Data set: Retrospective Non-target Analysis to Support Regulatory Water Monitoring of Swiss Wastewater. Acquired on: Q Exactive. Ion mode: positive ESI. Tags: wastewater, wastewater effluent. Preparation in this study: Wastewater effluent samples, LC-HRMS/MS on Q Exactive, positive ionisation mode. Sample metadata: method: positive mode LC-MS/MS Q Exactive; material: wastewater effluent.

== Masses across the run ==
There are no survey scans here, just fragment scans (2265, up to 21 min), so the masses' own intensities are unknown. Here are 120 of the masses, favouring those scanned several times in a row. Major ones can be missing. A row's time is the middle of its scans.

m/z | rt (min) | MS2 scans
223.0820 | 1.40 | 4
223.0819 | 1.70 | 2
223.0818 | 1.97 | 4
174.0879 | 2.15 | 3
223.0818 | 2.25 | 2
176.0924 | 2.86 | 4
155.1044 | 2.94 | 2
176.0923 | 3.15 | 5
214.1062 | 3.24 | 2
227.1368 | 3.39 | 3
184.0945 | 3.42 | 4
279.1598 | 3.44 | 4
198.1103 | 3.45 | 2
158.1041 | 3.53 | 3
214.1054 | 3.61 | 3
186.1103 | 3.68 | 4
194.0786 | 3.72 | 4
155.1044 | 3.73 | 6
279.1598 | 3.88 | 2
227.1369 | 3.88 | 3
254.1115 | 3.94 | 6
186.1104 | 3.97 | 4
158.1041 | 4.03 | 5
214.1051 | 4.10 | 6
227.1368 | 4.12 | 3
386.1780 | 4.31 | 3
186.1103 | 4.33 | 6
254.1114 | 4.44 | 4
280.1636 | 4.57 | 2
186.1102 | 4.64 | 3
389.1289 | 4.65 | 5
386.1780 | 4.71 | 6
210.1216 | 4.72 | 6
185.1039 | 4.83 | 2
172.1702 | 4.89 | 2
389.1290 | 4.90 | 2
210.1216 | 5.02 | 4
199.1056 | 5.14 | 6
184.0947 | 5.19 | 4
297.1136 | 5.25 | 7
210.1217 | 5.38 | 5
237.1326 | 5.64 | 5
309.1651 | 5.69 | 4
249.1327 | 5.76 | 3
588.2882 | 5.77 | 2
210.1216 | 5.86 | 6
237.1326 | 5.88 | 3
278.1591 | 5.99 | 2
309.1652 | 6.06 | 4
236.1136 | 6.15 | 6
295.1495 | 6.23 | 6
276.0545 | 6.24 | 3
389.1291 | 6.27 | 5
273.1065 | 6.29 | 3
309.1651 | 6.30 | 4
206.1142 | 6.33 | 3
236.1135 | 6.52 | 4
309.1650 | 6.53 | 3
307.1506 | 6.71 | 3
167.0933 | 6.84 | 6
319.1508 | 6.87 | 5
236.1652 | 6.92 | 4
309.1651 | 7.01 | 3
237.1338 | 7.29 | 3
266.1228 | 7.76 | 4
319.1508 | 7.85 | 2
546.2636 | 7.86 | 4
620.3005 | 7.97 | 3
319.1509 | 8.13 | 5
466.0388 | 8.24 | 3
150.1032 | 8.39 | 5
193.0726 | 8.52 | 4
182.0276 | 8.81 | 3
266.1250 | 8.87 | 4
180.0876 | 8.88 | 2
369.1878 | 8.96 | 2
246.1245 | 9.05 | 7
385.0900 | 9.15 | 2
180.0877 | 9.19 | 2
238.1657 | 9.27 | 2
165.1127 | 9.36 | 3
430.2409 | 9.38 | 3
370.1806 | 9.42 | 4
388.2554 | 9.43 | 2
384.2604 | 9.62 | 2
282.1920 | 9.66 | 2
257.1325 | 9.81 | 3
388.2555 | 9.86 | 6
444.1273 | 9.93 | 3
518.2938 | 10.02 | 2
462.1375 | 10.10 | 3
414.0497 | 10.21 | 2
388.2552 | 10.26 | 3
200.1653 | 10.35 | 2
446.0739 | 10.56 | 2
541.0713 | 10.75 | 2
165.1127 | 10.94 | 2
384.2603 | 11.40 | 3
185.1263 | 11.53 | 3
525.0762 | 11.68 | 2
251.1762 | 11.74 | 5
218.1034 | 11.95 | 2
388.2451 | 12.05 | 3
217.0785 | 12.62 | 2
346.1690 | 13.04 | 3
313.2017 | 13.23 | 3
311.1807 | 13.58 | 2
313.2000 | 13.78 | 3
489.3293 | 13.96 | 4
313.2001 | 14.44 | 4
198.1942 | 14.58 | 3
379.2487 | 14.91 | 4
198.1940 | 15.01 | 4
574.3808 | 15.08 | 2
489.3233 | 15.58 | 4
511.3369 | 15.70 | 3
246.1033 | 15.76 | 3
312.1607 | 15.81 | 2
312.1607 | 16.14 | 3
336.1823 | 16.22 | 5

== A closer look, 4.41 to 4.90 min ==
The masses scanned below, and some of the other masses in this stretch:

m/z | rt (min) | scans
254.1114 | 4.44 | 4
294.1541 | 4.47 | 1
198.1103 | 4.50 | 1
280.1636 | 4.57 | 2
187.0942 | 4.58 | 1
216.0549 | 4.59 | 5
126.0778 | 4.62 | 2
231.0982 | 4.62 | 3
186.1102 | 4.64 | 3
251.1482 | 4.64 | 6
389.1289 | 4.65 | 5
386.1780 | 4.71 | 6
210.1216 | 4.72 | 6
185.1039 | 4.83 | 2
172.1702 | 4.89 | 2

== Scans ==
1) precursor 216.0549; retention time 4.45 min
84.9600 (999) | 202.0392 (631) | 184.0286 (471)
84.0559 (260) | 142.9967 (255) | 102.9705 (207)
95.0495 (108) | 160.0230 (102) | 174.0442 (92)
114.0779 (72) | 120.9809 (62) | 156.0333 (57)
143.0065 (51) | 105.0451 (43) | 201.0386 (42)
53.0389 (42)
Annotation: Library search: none. No formula scored well. Losses from the precursor: CH4O to 184.0286. Small ions: 95.0495 C6H7O+, 84.0559 C3H6N3+.

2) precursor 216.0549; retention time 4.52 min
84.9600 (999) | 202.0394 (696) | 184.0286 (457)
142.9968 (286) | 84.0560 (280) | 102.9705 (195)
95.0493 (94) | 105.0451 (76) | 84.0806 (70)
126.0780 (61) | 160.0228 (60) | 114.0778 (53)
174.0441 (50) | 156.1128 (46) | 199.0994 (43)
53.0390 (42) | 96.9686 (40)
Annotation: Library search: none. No formula scored well. Losses from the precursor: CH4O to 184.0286. Small ions: 105.0451 C6H5N2+, 95.0493 C6H7O+, 84.0806 C5H10N+, 84.0560 C3H6N3+.

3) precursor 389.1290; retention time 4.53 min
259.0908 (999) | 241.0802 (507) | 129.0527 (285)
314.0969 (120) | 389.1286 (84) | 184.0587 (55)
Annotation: [M+Na]+ of C12H22N4O9; best candidate, uncertain: CCOC(=O)NNC(=O)OCCOCCOC(=O)NNC(=O)OCC. Class: Carboxylic acids and derivatives.
Peak formulas, by exact mass: 129.0527 C4H10NaO3+; 184.0587 C6H11NNaO4+; 241.0802 C8H14N2NaO5+; 259.0908 C8H16N2NaO6+; 314.0969 C10H17N3NaO7+ (loss of C2H5NO2); 389.1286 C12H22N4NaO9+ (precursor)
Candidates for C12H22N4O9 [M+Na]+, with the chance of each: CCOC(=O)NNC(=O)OCCOCCOC(=O)NNC(=O)OCC, p=0.57; something else, p=0.43

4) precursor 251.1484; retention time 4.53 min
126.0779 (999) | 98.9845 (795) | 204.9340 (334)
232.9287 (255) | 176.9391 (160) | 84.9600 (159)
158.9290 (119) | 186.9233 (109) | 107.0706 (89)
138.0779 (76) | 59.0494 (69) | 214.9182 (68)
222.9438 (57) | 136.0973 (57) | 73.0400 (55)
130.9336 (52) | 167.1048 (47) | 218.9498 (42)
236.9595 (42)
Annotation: Ion formula C8H15N10+; adduct and structure open. Another ion of the same compound would help confirm this. Much of the strong signal is not assigned to this ion.

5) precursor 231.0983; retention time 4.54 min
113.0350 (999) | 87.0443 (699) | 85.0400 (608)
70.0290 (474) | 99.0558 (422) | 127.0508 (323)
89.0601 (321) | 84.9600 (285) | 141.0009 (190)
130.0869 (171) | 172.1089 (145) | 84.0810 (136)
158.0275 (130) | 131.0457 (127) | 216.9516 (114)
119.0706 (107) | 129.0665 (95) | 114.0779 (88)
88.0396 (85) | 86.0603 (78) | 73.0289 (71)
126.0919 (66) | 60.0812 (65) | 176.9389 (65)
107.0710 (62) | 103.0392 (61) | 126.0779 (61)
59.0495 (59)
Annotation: Ion formula C9H15N2O5+; adduct and structure open.
Peak formulas, by exact mass: 59.0495 C3H7O+; 60.0812 C3H10N+; 70.0290 C3H4NO+; 73.0289 C3H5O2+; 84.0810 C5H10N+; 85.0400 C3H5N2O+; 86.0603 C4H8NO+; 87.0443 C4H7O2+; 88.0396 C3H6NO2+; 89.0601 C4H9O2+; 99.0558 C4H7N2O+; 103.0392 C4H7O3+; 107.0710 C4H11O3+; 113.0350 C4H5N2O2+; 119.0706 C5H11O3+; 126.0919 C7H12NO+; 127.0508 C5H7N2O2+; 129.0665 C5H9N2O2+; 130.0869 C6H12NO2+; 131.0457 C4H7N2O3+

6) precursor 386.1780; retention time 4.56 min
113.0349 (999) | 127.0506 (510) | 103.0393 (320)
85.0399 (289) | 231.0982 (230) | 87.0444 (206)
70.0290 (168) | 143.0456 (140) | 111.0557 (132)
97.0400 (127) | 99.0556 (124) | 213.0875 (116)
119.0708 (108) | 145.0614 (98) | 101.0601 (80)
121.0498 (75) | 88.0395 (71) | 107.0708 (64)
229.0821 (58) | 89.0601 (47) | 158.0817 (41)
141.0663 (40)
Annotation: Ion formula probably C13H28N3O10+.
Peak formulas, by exact mass: 70.0290 C3H4NO+; 85.0399 C3H5N2O+; 87.0444 C4H7O2+; 88.0395 C3H6NO2+; 89.0601 C4H9O2+; 97.0400 C4H5N2O+; 99.0556 C4H7N2O+; 101.0601 C5H9O2+; 103.0393 C4H7O3+; 107.0708 C4H11O3+; 111.0557 C5H7N2O+; 113.0349 C4H5N2O2+; 119.0708 C5H11O3+; 121.0498 C4H9O4+; 127.0506 C5H7N2O2+; 141.0663 C6H9N2O2+; 143.0456 C5H7N2O3+; 145.0614 C5H9N2O3+; 158.0817 C7H12NO3+

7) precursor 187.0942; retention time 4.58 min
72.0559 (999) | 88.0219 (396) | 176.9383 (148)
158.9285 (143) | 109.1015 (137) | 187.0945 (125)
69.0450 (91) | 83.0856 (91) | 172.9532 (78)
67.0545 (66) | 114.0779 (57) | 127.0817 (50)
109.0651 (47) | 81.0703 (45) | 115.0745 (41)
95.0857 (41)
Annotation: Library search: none. No formula scored well. Small ions: 72.0559 C2H6N3+, 69.0450 C3H5N2+.

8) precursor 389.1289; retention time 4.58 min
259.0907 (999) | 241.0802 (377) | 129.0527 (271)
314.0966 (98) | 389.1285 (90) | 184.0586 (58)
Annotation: [M+Na]+ of C12H22N4O9; best candidate, uncertain: CCOC(=O)NNC(=O)OCCOCCOC(=O)NNC(=O)OCC. Class: Carboxylic acids and derivatives.
Peak formulas, by exact mass: 129.0527 C4H10NaO3+; 184.0586 C6H11NNaO4+; 241.0802 C8H14N2NaO5+; 259.0907 C8H16N2NaO6+; 314.0966 C10H17N3NaO7+ (loss of C2H5NO2); 389.1285 C12H22N4NaO9+ (precursor)
Candidates for C12H22N4O9 [M+Na]+, with the chance of each: CCOC(=O)NNC(=O)OCCOCCOC(=O)NNC(=O)OCC, p=0.57; something else, p=0.43

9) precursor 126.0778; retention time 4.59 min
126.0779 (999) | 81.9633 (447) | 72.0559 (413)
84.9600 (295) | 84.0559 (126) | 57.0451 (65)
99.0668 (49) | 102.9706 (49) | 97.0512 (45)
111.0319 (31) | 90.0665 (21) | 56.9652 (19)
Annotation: Ion formula probably C4H8N5+.

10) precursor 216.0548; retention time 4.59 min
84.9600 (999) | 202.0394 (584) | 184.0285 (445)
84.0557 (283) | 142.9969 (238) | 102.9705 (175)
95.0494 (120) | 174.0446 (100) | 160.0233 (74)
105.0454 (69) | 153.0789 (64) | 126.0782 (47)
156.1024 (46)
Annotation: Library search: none. No formula scored well. Losses from the precursor: CH4O to 184.0285, C2H2O to 174.0446. Small ions: 105.0454 C6H5N2+, 95.0494 C6H7O+, 84.0557 C3H6N3+.

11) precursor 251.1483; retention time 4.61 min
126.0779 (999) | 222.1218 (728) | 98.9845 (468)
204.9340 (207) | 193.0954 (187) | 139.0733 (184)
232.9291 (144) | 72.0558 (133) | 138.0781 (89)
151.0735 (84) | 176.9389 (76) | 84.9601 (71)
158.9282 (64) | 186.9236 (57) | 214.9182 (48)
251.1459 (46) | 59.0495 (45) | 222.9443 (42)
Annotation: Ion formula C8H15N10+; adduct and structure open. Another ion of the same compound would help confirm this.
Peak formulas, by exact mass: 138.0781 C5H8N5+; 251.1459 C8H15N10+ (precursor)

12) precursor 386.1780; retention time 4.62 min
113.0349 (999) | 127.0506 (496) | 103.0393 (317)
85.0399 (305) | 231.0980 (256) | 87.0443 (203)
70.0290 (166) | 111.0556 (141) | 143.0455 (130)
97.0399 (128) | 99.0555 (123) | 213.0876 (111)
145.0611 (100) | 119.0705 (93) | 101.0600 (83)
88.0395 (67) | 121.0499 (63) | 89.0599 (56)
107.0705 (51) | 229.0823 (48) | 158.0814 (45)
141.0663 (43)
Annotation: Ion formula probably C13H28N3O10+.
Peak formulas, by exact mass: 70.0290 C3H4NO+; 85.0399 C3H5N2O+; 87.0443 C4H7O2+; 88.0395 C3H6NO2+; 89.0599 C4H9O2+; 97.0399 C4H5N2O+; 99.0555 C4H7N2O+; 101.0600 C5H9O2+; 103.0393 C4H7O3+; 107.0705 C4H11O3+; 111.0556 C5H7N2O+; 113.0349 C4H5N2O2+; 119.0705 C5H11O3+; 121.0499 C4H9O4+; 127.0506 C5H7N2O2+; 141.0663 C6H9N2O2+; 143.0455 C5H7N2O3+; 145.0611 C5H9N2O3+; 158.0814 C7H12NO3+

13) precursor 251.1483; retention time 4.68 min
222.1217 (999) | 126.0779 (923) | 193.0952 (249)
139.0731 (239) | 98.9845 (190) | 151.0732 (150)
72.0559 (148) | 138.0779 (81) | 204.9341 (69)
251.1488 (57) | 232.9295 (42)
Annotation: Ion formula C8H15N10+; adduct and structure open. Another ion of the same compound would help confirm this.
Peak formulas, by exact mass: 138.0779 C5H8N5+; 251.1488 C8H15N10+ (precursor)

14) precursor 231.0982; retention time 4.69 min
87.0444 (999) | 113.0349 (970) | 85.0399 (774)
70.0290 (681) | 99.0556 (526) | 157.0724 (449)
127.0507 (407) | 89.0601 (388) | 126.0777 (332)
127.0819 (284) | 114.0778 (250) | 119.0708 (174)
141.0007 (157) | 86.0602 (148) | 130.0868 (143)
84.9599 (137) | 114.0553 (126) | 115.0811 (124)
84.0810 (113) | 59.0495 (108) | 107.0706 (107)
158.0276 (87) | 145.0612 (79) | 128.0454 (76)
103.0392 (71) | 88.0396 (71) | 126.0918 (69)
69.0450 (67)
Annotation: Ion formula C9H15N2O5+; adduct and structure open.
Peak formulas, by exact mass: 59.0495 C3H7O+; 69.0450 C3H5N2+; 70.0290 C3H4NO+; 84.0810 C5H10N+; 85.0399 C3H5N2O+; 86.0602 C4H8NO+; 87.0444 C4H7O2+; 88.0396 C3H6NO2+; 89.0601 C4H9O2+; 99.0556 C4H7N2O+; 103.0392 C4H7O3+; 107.0706 C4H11O3+; 113.0349 C4H5N2O2+; 114.0553 C5H8NO2+; 119.0708 C5H11O3+; 126.0918 C7H12NO+; 127.0507 C5H7N2O2+; 130.0868 C6H12NO2+; 145.0612 C5H9N2O3+ (loss of C4H6O2)

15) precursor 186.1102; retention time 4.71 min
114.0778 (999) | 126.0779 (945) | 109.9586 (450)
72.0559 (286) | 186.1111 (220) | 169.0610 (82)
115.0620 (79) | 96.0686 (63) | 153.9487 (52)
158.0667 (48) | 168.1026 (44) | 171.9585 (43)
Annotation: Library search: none. No formula scored well.

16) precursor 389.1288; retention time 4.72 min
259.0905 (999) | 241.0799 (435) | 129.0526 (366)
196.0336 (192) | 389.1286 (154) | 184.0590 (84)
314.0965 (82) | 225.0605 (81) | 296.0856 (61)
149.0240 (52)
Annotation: [M+Na]+ of C12H22N4O9; best candidate, uncertain: CCOC(=O)NNC(=O)OCCOCCOC(=O)NNC(=O)OCC.
Peak formulas, by exact mass: 129.0526 C4H10NaO3+; 149.0240 C8H5O3+; 184.0590 C6H11NNaO4+; 196.0336 C5H7N3NaO4+; 241.0799 C8H14N2NaO5+; 259.0905 C8H16N2NaO6+; 296.0856 C10H15N3NaO6+ (loss of C2H7NO3); 314.0965 C10H17N3NaO7+ (loss of C2H5NO2); 389.1286 C12H22N4NaO9+ (precursor)
Candidates for C12H22N4O9 [M+Na]+, with the chance of each: CCOC(=O)NNC(=O)OCCOCCOC(=O)NNC(=O)OCC, p=0.57; something else, p=0.43

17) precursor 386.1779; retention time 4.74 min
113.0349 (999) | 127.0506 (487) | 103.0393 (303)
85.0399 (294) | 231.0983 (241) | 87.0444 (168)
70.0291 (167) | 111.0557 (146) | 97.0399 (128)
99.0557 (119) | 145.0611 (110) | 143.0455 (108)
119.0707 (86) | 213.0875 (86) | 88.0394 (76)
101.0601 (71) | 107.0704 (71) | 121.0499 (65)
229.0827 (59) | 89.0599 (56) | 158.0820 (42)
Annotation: Ion formula probably C13H28N3O10+.
Peak formulas, by exact mass: 70.0291 C3H4NO+; 85.0399 C3H5N2O+; 87.0444 C4H7O2+; 88.0394 C3H6NO2+; 89.0599 C4H9O2+; 97.0399 C4H5N2O+; 99.0557 C4H7N2O+; 101.0601 C5H9O2+; 103.0393 C4H7O3+; 107.0704 C4H11O3+; 111.0557 C5H7N2O+; 113.0349 C4H5N2O2+; 119.0707 C5H11O3+; 121.0499 C4H9O4+; 127.0506 C5H7N2O2+; 143.0455 C5H7N2O3+; 145.0611 C5H9N2O3+; 158.0820 C7H12NO3+

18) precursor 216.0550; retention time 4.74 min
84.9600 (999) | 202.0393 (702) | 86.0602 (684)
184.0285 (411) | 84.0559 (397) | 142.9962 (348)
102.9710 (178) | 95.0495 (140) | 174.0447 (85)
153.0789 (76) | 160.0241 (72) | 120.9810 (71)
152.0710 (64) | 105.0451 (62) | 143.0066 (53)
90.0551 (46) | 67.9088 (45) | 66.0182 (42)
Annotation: Likely calcium adduct ion: CaC7H14NO4+.

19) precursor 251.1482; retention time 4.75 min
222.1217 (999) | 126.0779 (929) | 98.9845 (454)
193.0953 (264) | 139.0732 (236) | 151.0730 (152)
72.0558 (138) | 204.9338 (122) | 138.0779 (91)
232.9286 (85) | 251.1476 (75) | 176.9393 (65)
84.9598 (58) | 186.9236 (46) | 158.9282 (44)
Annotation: Ion formula C8H15N10+; adduct and structure open. Another ion of the same compound would help confirm this.
Peak formulas, by exact mass: 138.0779 C5H8N5+; 251.1476 C8H15N10+ (precursor)

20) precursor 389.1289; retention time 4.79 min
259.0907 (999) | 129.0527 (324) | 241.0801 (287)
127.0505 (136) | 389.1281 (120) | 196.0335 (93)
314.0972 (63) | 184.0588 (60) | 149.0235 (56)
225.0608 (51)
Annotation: [M+Na]+ of C12H22N4O9; best candidate, uncertain: CCOC(=O)NNC(=O)OCCOCCOC(=O)NNC(=O)OCC. Class: Carboxylic acids and derivatives.
Peak formulas, by exact mass: 127.0505 C5H7N2O2+; 129.0527 C4H10NaO3+; 149.0235 C8H5O3+; 184.0588 C6H11NNaO4+; 196.0335 C5H7N3NaO4+; 241.0801 C8H14N2NaO5+; 259.0907 C8H16N2NaO6+; 314.0972 C10H17N3NaO7+ (loss of C2H5NO2); 389.1281 C12H22N4NaO9+ (precursor)
Candidates for C12H22N4O9 [M+Na]+, with the chance of each: CCOC(=O)NNC(=O)OCCOCCOC(=O)NNC(=O)OCC, p=0.57; something else, p=0.43

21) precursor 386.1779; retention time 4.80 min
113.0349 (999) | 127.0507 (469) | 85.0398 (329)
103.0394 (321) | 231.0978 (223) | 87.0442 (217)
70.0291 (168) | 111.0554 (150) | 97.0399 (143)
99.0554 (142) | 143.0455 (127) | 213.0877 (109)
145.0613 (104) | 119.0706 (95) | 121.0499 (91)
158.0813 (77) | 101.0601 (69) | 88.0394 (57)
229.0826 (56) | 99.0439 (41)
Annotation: Ion formula probably C13H28N3O10+.
Peak formulas, by exact mass: 70.0291 C3H4NO+; 85.0398 C3H5N2O+; 87.0442 C4H7O2+; 88.0394 C3H6NO2+; 97.0399 C4H5N2O+; 99.0554 C4H7N2O+; 101.0601 C5H9O2+; 103.0394 C4H7O3+; 111.0554 C5H7N2O+; 113.0349 C4H5N2O2+; 119.0706 C5H11O3+; 121.0499 C4H9O4+; 127.0507 C5H7N2O2+; 143.0455 C5H7N2O3+; 145.0613 C5H9N2O3+; 158.0813 C7H12NO3+

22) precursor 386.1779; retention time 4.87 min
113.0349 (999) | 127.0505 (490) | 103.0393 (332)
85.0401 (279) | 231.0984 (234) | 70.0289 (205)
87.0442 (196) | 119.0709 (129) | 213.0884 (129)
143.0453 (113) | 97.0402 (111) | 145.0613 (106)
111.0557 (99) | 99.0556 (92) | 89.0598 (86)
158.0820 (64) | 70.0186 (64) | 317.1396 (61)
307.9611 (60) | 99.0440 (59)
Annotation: Ion formula probably C13H28N3O10+.
Peak formulas, by exact mass: 70.0289 C3H4NO+; 85.0401 C3H5N2O+; 87.0442 C4H7O2+; 89.0598 C4H9O2+; 97.0402 C4H5N2O+; 99.0440 C5H7O2+; 99.0556 C4H7N2O+; 103.0393 C4H7O3+; 111.0557 C5H7N2O+; 113.0349 C4H5N2O2+; 119.0709 C5H11O3+; 127.0505 C5H7N2O2+; 143.0453 C5H7N2O3+; 145.0613 C5H9N2O3+; 158.0820 C7H12NO3+

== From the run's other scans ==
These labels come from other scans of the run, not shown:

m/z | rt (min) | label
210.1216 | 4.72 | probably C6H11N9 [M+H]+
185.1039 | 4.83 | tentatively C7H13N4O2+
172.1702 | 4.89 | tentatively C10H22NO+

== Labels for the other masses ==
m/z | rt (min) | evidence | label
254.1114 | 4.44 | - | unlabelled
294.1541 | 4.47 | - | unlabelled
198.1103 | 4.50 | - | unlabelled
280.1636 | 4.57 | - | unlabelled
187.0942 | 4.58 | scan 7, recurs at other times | unlabelled (perhaps background, or a peak's tail)
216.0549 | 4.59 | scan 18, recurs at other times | probably a calcium adduct ion (perhaps background, or a peak's tail)
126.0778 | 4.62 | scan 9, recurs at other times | tentatively C4H8N5+ (perhaps background, or a peak's tail)
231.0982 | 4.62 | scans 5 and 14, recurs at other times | C9H15N2O5+ (perhaps background, or a peak's tail)
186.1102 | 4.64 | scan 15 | unlabelled
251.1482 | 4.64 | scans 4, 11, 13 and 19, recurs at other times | probably C8H15N10+ (the spectrum may be mixed) (perhaps background, or a peak's tail)
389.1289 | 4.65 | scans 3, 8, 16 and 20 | tentatively CCOC(=O)NNC(=O)OCCOCCOC(=O)NNC(=O)OCC, C12H22N4O9 [M+Na]+
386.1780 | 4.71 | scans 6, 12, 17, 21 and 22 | tentatively C13H28N3O10+